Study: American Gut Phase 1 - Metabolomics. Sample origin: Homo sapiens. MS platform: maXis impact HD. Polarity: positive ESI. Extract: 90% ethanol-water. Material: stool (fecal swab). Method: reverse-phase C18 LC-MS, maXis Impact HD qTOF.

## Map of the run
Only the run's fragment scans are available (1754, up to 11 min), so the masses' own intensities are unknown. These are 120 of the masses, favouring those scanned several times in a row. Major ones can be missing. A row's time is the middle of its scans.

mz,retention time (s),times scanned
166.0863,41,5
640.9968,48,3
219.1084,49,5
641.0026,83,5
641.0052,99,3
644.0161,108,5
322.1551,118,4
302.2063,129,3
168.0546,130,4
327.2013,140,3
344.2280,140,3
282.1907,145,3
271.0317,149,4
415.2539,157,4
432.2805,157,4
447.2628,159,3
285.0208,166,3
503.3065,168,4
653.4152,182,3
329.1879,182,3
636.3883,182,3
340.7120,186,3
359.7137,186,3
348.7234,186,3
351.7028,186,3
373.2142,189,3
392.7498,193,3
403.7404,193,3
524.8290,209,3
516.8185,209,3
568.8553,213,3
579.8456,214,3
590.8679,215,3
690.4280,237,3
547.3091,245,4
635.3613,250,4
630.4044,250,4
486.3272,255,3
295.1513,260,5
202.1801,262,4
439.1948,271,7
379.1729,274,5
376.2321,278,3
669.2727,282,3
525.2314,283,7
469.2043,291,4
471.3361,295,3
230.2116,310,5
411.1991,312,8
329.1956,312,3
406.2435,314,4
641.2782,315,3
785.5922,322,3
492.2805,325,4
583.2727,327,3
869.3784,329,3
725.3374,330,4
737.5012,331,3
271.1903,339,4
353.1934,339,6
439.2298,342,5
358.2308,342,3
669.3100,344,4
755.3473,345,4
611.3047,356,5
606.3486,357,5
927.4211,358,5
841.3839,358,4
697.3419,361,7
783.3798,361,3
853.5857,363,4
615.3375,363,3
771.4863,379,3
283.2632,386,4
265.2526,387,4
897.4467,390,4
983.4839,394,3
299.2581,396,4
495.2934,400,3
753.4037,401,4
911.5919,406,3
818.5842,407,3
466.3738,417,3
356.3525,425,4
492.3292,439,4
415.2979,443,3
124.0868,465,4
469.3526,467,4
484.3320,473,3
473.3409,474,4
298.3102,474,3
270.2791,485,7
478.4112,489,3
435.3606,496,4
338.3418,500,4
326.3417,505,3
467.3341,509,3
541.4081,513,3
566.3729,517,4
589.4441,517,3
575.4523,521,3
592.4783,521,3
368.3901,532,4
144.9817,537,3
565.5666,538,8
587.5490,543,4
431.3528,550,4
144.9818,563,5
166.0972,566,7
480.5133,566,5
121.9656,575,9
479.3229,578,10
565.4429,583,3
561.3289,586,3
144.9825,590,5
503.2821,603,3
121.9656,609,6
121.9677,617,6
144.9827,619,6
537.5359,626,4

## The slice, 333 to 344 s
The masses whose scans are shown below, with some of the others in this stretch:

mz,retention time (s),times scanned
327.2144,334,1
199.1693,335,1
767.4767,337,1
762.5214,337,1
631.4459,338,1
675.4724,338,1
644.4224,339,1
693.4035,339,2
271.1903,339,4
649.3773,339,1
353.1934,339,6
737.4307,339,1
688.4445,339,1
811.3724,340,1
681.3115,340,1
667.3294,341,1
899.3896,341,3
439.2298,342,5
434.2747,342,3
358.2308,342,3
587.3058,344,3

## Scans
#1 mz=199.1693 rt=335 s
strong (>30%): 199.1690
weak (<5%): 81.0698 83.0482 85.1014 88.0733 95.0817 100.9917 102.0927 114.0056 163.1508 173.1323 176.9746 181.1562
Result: C12H23O2+; most likely C12H22O2 as [M+H]+. No structure assigned.

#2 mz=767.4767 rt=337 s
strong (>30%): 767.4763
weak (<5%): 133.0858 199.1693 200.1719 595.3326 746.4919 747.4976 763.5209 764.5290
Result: [M+Na]+ of C36H72O15; best candidate, uncertain: CCCCCCCCCC(=O)OCCOCCOCCOCCOCCOCCOCCOCCOCCOCCOCCOCCOCCO.

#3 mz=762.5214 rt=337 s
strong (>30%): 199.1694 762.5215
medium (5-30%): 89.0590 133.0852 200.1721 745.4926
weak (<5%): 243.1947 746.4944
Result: Comes out with scan 2, and together they fit one molecule, C36H72O15, as [M+Na]+ there and [M+NH4]+ here. Likely CCCCCCCCCC(=O)OCCOCCOCCOCCOCCOCCOCCOCCOCCOCCOCCOCCOCCO (C36H72O15, [M+NH4]+). Estimated probability 0.73.
Chance of each structure for C36H72O15 [M+NH4]+: CCCCCCCCCC(=O)OCCOCCOCCOCCOCCOCCOCCOCCOCCOCCOCCOCCOCCO (0.73) | other (0.27)
Peaks: 762.5215: precursor | 745.4926: C36H73O15+ (loss of NH3) | 199.1694: C12H23O2+ | 89.0590: C4H9O2+

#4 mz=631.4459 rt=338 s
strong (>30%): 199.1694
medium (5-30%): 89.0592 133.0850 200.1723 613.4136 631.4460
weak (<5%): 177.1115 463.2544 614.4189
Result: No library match. Tentative formulas, best first: C40H59N2O4+ 0.43. By mass alone: 89.0592 C4H9O2+.

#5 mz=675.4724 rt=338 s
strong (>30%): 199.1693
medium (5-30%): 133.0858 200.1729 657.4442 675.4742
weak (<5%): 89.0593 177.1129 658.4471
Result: [M+NH4]+ of C32H64O13; best candidate, uncertain: CCCCCCCCCC(=O)OCCOCCOCCOCCOCCOCCOCCOCCOCCOCCOCCO. The selected precursor is its M+1 isotope peak. Estimated probability 0.60.

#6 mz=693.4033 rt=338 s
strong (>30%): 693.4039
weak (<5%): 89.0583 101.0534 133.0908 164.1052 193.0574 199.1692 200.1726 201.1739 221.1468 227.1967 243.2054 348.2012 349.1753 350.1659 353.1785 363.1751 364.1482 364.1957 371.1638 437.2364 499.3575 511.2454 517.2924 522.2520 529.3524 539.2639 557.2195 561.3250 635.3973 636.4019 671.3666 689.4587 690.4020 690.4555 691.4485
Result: Ion formula probably C32H62NaO14+. Another ion of the same compound would help confirm this.

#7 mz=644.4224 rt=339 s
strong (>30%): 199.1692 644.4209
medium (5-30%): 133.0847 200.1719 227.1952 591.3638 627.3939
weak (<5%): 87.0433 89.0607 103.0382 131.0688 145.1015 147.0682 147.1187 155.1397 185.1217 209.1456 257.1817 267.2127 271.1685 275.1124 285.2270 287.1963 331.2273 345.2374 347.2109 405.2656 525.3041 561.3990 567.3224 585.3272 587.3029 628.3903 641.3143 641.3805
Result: Likely CCCCCCCCCC(=O)OCCOCCOCCOCCOCCOCCOCCOCCOCCOCC(=O)O (C30H58O13, [M+NH4]+). Estimated probability 0.74.
Chance of each structure for C30H58O13 [M+NH4]+: CCCCCCCCCC(=O)OCCOCCOCCOCCOCCOCCOCCOCCOCCOCC(=O)O (0.74) | other (0.26)
Peaks: 644.4209: precursor | 628.3903: C29H58NO13+ (loss of CH4) | 627.3939: C30H59O13+ (loss of NH3) | 199.1692: C12H23O2+ | 145.1015: C11H13+

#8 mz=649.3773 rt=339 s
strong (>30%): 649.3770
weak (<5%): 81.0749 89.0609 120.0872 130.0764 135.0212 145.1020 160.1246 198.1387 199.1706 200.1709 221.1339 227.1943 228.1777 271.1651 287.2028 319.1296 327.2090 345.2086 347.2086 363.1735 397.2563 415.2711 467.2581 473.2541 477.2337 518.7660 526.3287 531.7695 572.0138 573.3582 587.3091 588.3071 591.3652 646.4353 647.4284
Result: Elutes with scan 7, and together they fit one molecule, C30H58O13, as [M+NH4]+ there and [M+Na]+ here. So this ion is probably C30H58NaO13+.

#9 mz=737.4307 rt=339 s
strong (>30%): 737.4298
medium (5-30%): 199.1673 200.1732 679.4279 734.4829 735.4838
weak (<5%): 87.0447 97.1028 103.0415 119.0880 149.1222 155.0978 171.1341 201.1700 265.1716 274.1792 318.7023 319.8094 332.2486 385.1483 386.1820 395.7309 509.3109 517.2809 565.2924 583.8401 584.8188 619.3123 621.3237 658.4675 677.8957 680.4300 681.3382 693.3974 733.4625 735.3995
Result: Composition C34H66NaO15+; not identified further. Another ion of the same compound would help confirm this.

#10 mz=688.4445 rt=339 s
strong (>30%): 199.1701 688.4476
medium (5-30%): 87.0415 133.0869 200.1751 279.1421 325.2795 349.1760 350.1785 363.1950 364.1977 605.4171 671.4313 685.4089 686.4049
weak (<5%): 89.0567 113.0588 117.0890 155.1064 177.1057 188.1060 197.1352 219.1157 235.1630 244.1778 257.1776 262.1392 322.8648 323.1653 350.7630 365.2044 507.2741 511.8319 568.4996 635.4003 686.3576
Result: Ion formula probably C32H66NO14+. A better scan would help confirm this. Estimated probability 0.82.
Peaks: 688.4476: precursor | 635.4003: C32H59O12+ (loss of 2 H2O + NH3) | 364.1977: C16H30NO8+ | 363.1950: C24H27O3+ | 323.1653: C21H23O3+ | 279.1421: C12H23O7+ | 219.1157: C17H15+ | 199.1701: C12H23O2+

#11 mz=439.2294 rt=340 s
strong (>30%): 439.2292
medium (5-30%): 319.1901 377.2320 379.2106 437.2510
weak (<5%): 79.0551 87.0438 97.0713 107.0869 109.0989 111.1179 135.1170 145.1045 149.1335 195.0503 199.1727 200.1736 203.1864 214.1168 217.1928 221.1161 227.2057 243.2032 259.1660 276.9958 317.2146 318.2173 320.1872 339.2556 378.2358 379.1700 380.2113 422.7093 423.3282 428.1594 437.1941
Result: Ion formula probably C21H36NaO8+.

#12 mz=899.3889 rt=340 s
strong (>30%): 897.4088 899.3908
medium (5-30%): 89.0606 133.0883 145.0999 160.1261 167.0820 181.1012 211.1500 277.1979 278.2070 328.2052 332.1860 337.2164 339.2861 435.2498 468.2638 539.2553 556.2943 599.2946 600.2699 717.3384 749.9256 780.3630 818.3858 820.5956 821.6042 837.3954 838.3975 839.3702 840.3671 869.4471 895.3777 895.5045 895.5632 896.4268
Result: Ion formula probably C41H64NaO20+. A better scan would help confirm this.

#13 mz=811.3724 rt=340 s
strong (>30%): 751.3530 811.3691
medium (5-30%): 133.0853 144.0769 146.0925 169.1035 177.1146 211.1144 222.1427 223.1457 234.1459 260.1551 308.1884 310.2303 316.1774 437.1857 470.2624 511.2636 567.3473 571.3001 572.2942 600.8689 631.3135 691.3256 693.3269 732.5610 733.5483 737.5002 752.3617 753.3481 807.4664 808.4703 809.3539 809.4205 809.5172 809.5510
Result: Ion formula probably C38H60NaO17+. Estimated probability 0.57.
Peaks: 811.3691: precursor | 691.3256: C34H52NaO13+ (loss of C4H8O4) | 572.2942: C30H45NaO9+• | 567.3473: C29H52NaO9+ | 511.2636: C28H40NaO7+ | 470.2624: C26H39NaO6+• | 316.1774: C21H25NaO+• | 310.2303: C22H30O+• | 260.1551: C20H20+•

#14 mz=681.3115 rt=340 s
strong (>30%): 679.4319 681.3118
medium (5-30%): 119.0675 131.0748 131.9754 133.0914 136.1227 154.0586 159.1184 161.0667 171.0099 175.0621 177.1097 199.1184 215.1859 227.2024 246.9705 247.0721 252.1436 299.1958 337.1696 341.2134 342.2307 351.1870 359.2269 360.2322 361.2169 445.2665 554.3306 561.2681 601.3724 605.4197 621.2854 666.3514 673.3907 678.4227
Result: Ion formula probably C32H50NaO14+. A better scan would help confirm this.

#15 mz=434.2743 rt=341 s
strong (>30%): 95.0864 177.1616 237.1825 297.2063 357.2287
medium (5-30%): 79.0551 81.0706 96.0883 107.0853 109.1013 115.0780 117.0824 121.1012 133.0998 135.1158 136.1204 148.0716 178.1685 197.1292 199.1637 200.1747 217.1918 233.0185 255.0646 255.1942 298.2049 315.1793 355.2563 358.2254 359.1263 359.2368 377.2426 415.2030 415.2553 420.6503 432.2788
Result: Composition C21H40NO8+; not identified further. A better scan would help confirm this.

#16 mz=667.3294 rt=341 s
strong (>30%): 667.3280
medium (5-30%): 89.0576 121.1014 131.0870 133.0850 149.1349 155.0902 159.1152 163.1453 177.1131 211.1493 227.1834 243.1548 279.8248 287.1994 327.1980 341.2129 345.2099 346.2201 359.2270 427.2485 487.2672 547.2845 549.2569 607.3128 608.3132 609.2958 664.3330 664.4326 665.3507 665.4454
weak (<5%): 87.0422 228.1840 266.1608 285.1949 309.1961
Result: Ion formula probably C32H52NaO13+. A better scan would help confirm this.

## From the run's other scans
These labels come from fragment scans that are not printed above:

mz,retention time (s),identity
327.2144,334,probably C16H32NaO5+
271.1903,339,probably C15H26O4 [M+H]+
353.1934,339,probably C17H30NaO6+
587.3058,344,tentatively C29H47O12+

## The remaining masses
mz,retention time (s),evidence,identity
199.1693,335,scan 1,probably C12H22O2 [M+H]+
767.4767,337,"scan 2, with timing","probably [M+Na]+ of the molecule that gives 762.5214 (C36H72O15), usually a lab contaminant"
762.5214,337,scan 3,"likely CCCCCCCCCC(=O)OCCOCCOCCOCCOCCOCCOCCOCCOCCOCCOCCOCCOCCO, C36H72O15 [M+NH4]+, usually a lab contaminant"
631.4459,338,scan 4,unlabelled
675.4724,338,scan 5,perhaps an isotope peak of C32H68NO13+
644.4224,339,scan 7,"likely CCCCCCCCCC(=O)OCCOCCOCCOCCOCCOCCOCCOCCOCCOCC(=O)O, C30H58O13 [M+NH4]+, usually a lab contaminant"
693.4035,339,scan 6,tentatively C32H62NaO14+
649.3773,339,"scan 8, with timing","probably [M+Na]+ of the molecule that gives 644.4224 (C30H58O13), usually a lab contaminant"
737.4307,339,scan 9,probably C34H66NaO15+
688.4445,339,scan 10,tentatively C32H66NO14+
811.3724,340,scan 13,tentatively C38H60NaO17+
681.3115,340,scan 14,tentatively C32H50NaO14+
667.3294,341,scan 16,tentatively C32H52NaO13+
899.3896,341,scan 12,tentatively C41H64NaO20+
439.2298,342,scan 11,tentatively C21H36NaO8+
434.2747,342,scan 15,probably C21H40NO8+
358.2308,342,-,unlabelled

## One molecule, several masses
- At 337 s, 2 masses probably come from one molecule, likely CCCCCCCCCC(=O)OCCOCCOCCOCCOCCOCCOCCOCCOCCOCCOCCOCCOCCO (C36H72O15), usually a lab contaminant: 762.5214 [M+NH4]+ and 767.4767 [M+Na]+.
- At 339 s, 2 masses probably come from one molecule, likely CCCCCCCCCC(=O)OCCOCCOCCOCCOCCOCCOCCOCCOCCOCC(=O)O (C30H58O13), usually a lab contaminant: 644.4224 [M+NH4]+ and 649.3773 [M+Na]+.